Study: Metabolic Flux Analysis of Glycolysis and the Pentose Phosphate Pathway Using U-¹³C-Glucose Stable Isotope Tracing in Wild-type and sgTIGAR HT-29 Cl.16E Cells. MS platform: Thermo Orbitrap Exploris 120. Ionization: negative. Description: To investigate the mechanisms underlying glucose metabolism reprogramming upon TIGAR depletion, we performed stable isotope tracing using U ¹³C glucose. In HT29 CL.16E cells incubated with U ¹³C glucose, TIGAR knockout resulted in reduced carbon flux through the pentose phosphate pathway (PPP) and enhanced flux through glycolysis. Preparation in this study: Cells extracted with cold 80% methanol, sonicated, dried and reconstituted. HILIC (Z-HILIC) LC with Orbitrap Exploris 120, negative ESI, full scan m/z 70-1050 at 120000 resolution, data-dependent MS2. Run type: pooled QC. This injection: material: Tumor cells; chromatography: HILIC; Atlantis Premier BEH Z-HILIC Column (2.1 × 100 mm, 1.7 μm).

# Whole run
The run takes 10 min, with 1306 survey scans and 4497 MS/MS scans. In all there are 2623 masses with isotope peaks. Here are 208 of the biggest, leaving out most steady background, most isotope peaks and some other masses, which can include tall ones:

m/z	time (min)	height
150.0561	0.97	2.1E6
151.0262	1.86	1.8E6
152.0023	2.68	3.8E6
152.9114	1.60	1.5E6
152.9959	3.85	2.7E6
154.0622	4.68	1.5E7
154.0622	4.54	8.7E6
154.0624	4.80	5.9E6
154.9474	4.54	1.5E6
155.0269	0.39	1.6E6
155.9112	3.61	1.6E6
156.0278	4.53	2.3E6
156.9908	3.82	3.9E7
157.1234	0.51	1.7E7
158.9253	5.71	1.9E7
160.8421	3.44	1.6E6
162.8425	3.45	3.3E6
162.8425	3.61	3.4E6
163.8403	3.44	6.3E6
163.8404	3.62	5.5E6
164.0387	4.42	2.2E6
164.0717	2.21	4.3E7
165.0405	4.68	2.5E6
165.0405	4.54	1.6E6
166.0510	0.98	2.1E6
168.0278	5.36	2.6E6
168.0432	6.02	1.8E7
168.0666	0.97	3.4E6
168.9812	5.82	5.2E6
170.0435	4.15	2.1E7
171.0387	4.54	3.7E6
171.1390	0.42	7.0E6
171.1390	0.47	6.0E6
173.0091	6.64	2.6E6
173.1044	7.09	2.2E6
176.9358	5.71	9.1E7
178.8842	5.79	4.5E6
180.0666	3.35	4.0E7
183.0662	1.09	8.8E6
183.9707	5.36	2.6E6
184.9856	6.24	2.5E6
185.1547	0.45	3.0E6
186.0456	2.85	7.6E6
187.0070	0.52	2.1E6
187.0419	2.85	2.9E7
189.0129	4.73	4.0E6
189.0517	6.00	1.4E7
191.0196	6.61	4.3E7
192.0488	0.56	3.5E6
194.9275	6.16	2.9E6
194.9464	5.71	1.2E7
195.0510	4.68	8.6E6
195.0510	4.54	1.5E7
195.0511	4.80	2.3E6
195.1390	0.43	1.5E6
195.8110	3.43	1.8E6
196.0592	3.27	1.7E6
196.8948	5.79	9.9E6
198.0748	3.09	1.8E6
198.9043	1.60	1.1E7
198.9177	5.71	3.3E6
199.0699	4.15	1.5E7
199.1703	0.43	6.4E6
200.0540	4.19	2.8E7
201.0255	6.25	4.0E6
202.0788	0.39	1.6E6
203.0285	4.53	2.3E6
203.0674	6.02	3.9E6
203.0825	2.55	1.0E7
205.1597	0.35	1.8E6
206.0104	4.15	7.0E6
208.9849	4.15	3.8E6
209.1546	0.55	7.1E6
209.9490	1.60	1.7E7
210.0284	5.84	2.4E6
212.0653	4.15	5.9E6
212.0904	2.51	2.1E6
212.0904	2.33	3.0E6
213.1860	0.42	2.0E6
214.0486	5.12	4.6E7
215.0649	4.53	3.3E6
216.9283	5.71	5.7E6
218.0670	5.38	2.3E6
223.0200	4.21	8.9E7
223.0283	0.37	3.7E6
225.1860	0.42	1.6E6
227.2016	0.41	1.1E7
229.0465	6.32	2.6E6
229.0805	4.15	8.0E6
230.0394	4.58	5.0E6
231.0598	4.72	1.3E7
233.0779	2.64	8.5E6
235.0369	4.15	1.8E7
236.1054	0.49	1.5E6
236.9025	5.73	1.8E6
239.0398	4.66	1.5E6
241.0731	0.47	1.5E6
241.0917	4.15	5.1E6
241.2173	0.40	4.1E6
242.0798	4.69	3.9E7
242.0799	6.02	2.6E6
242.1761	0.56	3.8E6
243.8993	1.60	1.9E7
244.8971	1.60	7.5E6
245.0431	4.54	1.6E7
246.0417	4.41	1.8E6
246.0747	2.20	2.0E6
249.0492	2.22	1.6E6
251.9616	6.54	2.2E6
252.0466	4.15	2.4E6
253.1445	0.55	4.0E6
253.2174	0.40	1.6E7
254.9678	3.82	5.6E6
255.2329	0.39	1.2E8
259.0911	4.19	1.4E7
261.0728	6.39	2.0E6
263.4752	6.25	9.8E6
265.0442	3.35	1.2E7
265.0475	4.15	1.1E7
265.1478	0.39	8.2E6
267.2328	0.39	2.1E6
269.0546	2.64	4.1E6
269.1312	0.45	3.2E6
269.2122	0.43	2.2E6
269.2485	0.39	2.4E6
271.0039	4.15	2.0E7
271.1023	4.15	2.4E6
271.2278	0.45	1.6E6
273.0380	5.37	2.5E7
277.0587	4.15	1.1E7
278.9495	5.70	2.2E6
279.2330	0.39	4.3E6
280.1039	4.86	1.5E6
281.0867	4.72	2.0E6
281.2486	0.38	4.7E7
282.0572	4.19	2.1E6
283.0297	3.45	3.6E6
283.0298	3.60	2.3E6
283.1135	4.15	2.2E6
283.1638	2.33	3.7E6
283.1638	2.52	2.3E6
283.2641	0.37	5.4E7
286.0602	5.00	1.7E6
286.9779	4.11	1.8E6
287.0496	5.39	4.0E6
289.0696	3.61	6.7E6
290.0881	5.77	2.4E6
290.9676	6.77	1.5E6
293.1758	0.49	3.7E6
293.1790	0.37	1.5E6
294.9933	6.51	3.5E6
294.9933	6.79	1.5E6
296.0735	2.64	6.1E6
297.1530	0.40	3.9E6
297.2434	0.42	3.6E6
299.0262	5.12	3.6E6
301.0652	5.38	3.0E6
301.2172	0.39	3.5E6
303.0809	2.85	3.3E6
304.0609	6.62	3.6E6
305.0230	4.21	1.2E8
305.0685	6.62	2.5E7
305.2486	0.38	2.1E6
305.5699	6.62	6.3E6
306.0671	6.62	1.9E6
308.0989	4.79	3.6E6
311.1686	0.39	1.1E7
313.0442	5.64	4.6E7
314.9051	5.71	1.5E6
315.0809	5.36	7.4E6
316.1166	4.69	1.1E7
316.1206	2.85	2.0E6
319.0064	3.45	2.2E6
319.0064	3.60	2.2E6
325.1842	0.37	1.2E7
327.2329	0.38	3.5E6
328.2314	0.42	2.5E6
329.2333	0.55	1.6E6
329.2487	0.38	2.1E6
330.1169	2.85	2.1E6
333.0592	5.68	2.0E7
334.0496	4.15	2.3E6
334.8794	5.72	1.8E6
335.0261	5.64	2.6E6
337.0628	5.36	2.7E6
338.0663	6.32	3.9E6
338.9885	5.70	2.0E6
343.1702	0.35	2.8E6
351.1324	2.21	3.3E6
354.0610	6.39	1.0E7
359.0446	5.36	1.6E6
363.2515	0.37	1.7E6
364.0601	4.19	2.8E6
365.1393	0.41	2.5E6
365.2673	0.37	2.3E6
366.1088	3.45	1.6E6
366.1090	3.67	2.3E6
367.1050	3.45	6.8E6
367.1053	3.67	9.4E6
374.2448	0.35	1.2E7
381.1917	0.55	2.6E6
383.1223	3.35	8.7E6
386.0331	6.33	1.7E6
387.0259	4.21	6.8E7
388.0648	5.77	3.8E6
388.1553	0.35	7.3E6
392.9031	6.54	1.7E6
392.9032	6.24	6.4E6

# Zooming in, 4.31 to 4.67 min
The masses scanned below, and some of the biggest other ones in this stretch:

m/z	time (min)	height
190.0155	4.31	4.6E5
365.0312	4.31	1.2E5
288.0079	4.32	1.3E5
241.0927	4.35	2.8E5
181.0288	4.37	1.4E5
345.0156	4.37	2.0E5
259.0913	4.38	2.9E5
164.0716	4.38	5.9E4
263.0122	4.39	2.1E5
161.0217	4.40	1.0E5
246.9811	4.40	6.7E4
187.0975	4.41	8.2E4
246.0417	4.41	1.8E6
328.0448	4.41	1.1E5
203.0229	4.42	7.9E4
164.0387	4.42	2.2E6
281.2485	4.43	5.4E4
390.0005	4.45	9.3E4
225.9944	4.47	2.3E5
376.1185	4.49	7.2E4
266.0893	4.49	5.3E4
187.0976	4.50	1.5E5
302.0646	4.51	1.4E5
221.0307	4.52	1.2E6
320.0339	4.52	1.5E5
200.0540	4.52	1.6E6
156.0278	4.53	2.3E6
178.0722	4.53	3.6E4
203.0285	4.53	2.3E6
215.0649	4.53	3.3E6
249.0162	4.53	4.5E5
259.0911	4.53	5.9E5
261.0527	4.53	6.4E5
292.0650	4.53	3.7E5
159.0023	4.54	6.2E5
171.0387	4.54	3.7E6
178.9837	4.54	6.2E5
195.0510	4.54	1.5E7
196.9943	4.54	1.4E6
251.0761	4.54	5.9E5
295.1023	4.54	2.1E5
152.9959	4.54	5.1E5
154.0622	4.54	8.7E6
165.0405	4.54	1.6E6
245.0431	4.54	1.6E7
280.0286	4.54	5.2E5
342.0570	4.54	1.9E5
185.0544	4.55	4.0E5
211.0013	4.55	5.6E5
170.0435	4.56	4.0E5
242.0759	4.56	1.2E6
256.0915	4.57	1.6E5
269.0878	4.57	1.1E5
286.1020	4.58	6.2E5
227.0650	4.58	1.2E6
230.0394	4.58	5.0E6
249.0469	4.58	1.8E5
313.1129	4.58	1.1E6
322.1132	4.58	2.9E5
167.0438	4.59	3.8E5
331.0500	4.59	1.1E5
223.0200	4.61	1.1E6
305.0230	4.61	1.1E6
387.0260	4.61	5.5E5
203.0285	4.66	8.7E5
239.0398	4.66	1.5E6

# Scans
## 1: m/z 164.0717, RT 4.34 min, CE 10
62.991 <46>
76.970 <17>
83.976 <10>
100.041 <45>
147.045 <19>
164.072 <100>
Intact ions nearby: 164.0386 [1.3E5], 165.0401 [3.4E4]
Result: Losses from the precursor: NH3 to 147.045. Peaks explained: 147.045 C9H7O2-, 100.041 C4H6NO2-. Ion formula C9H10NO2-; adduct and structure open.

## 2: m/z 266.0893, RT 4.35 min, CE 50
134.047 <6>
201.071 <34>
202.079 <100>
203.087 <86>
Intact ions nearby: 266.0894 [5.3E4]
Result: Tentative composition C10H12N5O4-. Much of the strong signal is not assigned to this ion.

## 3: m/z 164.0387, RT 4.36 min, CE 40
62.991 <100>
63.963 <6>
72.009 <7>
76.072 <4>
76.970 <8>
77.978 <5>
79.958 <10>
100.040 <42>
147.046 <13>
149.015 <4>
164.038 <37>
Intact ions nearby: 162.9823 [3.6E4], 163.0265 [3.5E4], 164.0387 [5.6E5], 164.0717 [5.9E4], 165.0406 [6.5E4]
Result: Assigned ions: 100.040 C4H6NO2-, 76.970 CHO2S-, 72.009 C2H2NO2-, 62.991 CH3OS-. Ion formula C5H10NO3S-; adduct and structure open. (p = 1.00)

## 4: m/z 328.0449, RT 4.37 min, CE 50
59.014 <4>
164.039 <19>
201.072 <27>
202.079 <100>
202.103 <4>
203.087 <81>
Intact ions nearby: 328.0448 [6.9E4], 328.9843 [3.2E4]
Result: Ranked ion formulas (unconfirmed): C17H11FNO3S- 0.12.

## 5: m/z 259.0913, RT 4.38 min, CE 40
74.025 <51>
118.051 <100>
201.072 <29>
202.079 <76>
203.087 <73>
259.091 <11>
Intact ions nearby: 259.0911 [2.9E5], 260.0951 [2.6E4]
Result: By mass alone: 118.051 C4H8NO3-, 74.025 C2H4NO2-.

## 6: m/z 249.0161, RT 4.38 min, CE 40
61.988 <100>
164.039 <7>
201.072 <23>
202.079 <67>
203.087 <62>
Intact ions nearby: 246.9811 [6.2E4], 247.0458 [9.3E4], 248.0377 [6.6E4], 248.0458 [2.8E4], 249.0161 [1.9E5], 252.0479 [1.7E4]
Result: Tentative composition C5H10N2NaO6S-. Another ion of the same compound would help confirm this. Much of the strong signal is not assigned to this ion.

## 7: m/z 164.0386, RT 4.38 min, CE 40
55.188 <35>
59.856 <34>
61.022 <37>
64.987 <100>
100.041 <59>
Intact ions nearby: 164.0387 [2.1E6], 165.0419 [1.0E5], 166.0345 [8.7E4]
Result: C5H10NO3S-; most likely C5H11NO3S as [M-H]-. No structure assigned. Much of the strong signal is not assigned to this ion.

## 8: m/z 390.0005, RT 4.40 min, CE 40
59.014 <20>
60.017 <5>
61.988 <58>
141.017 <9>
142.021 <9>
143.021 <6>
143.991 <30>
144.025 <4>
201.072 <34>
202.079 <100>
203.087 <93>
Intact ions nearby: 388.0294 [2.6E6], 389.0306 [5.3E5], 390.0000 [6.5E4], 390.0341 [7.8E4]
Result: Reads as salt cluster ion (C8H12NO11Na4-). This scan alone may not settle the call. (p = 0.94) The spectrum may be mixed.

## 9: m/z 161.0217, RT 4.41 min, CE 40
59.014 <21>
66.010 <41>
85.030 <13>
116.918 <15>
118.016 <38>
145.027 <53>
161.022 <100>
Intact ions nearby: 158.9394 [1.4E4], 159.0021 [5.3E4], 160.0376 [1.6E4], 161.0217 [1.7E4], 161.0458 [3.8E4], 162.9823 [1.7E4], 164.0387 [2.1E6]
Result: Losses from the precursor: HNCO to 118.016. C5HN6O-; most likely C5H2N6O as [M-H]-. No structure assigned. The spectrum may be mixed.

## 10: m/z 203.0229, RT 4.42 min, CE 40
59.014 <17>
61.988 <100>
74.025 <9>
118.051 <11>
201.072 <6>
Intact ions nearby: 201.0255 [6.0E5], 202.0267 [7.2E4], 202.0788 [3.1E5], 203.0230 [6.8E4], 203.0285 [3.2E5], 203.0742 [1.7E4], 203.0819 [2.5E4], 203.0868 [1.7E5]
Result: By mass alone: 74.025 C2H4NO2-, 59.014 C2H3O2-. Ranked ion formulas (unconfirmed): C7H8ClN2O3- 0.34; C6H8N2O4P- 0.24. The spectrum may be mixed.

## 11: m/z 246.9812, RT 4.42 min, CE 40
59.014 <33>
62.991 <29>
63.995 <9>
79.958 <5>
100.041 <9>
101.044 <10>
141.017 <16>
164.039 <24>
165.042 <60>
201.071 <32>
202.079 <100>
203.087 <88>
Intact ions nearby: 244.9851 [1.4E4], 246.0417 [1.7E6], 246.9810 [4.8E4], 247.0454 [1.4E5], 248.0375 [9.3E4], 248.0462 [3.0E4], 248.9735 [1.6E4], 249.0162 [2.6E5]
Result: Unknown. The spectrum may be mixed.

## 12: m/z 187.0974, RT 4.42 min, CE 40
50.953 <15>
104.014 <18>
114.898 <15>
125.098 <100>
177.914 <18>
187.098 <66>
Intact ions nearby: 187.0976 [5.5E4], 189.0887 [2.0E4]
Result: C9H15O4-; most likely C9H16O4 as [M-H]-. No structure assigned. (p = 0.93).
Possible structures for C9H16O4 [M-H]- (probability): Azelaic acid, O=C(O)CCCCCCCC(=O)O, p=36%; something else, p=64%

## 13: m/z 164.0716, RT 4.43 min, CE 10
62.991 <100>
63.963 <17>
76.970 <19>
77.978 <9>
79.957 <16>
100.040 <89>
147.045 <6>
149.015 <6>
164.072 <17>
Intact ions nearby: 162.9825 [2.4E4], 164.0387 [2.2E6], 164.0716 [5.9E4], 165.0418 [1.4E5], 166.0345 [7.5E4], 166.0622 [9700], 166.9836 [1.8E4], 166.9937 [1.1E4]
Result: Ion formula C9H10NO2-; adduct and structure open. The spectrum may be mixed.

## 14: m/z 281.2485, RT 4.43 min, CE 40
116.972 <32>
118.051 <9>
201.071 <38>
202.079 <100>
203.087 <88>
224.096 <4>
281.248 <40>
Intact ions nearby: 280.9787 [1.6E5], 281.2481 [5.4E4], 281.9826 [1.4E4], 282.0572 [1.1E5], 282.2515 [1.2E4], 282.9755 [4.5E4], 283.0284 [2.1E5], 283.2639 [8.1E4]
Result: Ion formula C18H33O2-; adduct and structure open. Much of the strong signal is not assigned to this ion. The spectrum may be mixed.

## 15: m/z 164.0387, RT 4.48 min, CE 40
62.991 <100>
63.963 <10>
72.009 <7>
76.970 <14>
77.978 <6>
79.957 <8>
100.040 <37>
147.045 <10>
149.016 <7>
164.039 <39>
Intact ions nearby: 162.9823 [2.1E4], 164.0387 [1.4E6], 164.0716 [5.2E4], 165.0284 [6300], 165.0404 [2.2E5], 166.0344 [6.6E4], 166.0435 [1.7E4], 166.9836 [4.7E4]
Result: Fragments: 100.040 C4H6NO2-, 76.970 CHO2S-, 72.009 C2H2NO2-, 62.991 CH3OS-. Tentative: Methionine sulfoxide (C5H11NO3S, [M-H]-), C[S+]([O-])CCC(N)C(=O)O, or a close isomer.

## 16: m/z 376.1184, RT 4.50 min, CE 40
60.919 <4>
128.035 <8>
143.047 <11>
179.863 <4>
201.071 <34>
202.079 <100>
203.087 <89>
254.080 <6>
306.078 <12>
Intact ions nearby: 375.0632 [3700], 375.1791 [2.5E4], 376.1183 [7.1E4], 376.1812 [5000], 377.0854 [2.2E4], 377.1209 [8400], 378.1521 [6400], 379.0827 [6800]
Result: Ranked ion formulas (unconfirmed): C14H22N3O7S- 0.75; C22H18NO5- 0.24. Top candidate: [M-H]- of C14H23N3O7S. Assuming C14H22N3O7S-: fragment formulas: 143.047 C5H7N2O3-, 128.035 C5H6NO3-.

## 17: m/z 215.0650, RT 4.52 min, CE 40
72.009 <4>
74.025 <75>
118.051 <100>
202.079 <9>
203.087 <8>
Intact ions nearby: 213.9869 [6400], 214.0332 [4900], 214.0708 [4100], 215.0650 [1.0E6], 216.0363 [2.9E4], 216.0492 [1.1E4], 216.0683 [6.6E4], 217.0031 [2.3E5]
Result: By mass alone: 118.051 C4H8NO3-, 74.025 C2H4NO2-.

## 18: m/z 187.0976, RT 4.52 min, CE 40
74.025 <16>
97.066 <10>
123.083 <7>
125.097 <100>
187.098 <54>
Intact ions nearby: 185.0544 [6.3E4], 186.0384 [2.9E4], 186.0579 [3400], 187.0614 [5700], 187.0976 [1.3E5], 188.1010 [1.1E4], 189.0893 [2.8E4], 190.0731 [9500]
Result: [M-H]- of C9H16O4; probably Azelaic acid, O=C(O)CCCCCCCC(=O)O or a near isomer. (p = 0.75).
Possible structures for C9H16O4 [M-H]- (probability): Azelaic acid, O=C(O)CCCCCCCC(=O)O, p=45%; something else, p=55%

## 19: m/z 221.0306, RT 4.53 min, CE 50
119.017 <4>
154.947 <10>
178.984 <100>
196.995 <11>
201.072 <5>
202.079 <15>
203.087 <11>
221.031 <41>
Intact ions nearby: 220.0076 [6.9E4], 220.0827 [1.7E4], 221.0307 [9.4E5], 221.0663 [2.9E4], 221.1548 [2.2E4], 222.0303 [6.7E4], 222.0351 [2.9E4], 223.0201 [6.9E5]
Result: Losses from the precursor: C3H6 to 178.984. Ranked ion formulas (unconfirmed): C7H9O8- 0.46; C8H13O3S2- 0.20.

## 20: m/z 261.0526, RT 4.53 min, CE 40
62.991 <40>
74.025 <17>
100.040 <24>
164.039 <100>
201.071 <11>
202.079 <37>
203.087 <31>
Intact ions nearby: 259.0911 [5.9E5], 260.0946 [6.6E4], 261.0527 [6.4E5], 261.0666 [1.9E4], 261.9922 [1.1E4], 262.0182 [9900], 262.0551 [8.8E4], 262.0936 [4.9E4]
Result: By mass alone: 74.025 C2H4NO2-.

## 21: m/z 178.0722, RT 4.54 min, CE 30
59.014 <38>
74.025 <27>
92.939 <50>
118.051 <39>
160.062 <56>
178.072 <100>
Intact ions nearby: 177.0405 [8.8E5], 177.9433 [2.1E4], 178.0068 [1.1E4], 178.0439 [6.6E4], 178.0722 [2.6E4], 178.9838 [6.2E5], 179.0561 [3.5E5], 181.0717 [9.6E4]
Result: Peaks explained: 160.062 C6H10NO4-, 118.051 C4H8NO3-, 74.025 C2H4NO2-, 59.014 C2H3O2-. Ion formula C6H12NO5-; adduct and structure open. (p = 0.98)

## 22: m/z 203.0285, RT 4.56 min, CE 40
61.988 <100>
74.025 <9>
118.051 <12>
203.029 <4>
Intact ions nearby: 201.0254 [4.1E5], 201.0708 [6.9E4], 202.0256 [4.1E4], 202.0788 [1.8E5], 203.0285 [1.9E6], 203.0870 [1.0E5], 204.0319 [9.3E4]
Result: By mass alone: 74.025 C2H4NO2-.

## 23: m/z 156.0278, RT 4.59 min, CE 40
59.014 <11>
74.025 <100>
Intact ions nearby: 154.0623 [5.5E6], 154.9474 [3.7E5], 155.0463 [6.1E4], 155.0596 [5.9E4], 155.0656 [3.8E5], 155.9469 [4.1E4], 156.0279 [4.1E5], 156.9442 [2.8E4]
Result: Tentative composition C4H7NNaO4-. Another ion of the same compound would help confirm this. (p = 0.68)

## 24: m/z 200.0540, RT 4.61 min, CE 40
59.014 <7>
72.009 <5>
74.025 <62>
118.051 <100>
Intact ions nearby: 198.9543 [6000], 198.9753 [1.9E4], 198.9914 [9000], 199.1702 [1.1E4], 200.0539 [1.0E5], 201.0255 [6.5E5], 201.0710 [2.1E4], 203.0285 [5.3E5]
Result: Ion formula C6H11NNaO5-; adduct and structure open. Another ion of the same compound would help confirm this. (p = 0.97)

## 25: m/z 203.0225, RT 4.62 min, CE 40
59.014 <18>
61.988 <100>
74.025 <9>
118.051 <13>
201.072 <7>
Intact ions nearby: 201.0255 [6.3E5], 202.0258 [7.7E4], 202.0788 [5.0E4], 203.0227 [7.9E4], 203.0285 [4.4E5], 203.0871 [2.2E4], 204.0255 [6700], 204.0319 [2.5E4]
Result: By mass alone: 74.025 C2H4NO2-, 59.014 C2H3O2-. Ranked ion formulas (unconfirmed): C6H8N2O4P- 0.47. The spectrum may be mixed.

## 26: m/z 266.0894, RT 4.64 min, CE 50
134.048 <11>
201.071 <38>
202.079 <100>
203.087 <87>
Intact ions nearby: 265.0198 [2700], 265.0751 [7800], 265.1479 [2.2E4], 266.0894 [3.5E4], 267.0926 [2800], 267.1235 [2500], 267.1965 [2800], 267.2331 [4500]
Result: Losses from the precursor: C5H8O4 to 134.048. Tentative composition C10H12N5O4-. Much of the strong signal is not assigned to this ion.

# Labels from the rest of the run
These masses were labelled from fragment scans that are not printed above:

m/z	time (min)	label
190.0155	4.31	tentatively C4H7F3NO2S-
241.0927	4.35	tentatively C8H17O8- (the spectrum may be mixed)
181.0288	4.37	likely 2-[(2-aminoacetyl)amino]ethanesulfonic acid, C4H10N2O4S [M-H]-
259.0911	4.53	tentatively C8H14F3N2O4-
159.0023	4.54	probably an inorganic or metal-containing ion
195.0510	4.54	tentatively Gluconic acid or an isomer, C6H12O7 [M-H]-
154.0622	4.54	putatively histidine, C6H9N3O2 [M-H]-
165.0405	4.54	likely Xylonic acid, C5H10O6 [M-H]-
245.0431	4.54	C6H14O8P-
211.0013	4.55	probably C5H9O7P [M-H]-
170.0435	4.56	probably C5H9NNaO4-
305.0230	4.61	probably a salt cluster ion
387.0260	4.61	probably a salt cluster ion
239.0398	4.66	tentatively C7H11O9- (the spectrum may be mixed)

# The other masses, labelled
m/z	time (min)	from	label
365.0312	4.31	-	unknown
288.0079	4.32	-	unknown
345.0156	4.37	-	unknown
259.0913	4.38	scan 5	unknown
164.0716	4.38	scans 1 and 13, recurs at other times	probably C9H10NO2- (perhaps background, or a peak's tail)
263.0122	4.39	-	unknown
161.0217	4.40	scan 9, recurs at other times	probably C5H2N6O [M-H]- (the spectrum may be mixed) (perhaps background, or a peak's tail)
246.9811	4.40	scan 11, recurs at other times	unknown (perhaps background, or a peak's tail)
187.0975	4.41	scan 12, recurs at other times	probably C9H16O4 [M-H]- (perhaps background, or a peak's tail)
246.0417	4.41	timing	probably [M-H+CH3COONa]- of the molecule that gives 164.0387 (tentatively Methionine sulfoxide or an isomer)
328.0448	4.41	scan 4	unknown
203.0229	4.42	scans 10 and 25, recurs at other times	unknown (perhaps background, or a peak's tail)
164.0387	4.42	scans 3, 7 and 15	tentatively Methionine sulfoxide or an isomer, C5H11NO3S [M-H]-
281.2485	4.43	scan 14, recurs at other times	probably C18H33O2- (the spectrum may be mixed) (perhaps background, or a peak's tail)
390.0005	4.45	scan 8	probably a salt cluster ion
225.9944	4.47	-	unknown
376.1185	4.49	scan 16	unknown
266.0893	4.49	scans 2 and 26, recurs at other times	tentatively C10H12N5O4- (the spectrum may be mixed) (perhaps background, or a peak's tail)
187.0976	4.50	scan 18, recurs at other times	likely Azelaic acid or an isomer, C9H16O4 [M-H]- (perhaps background, or a peak's tail)
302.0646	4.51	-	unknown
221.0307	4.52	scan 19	unknown
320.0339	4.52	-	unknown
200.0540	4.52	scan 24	probably C6H11NNaO5-
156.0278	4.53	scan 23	tentatively C4H7NNaO4-
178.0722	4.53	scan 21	C6H12NO5-
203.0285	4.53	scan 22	unknown
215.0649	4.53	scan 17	unknown
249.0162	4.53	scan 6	tentatively C5H10N2NaO6S- (the spectrum may be mixed)
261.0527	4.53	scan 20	unknown
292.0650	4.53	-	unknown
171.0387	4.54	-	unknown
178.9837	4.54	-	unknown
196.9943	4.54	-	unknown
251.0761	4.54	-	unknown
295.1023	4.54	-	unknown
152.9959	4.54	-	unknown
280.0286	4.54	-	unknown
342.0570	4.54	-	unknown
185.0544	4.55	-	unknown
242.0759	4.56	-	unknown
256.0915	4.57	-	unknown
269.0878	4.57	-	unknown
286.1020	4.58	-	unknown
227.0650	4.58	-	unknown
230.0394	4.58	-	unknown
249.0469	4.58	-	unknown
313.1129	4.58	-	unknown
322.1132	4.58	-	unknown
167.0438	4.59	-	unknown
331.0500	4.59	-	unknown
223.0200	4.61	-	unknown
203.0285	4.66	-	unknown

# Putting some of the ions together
- At 4.42 min, 2 masses probably come from one molecule, tentatively Methionine sulfoxide or an isomer (C5H11NO3S): 164.0387 [M-H]- and 246.0417 [M-H+CH3COONa]-.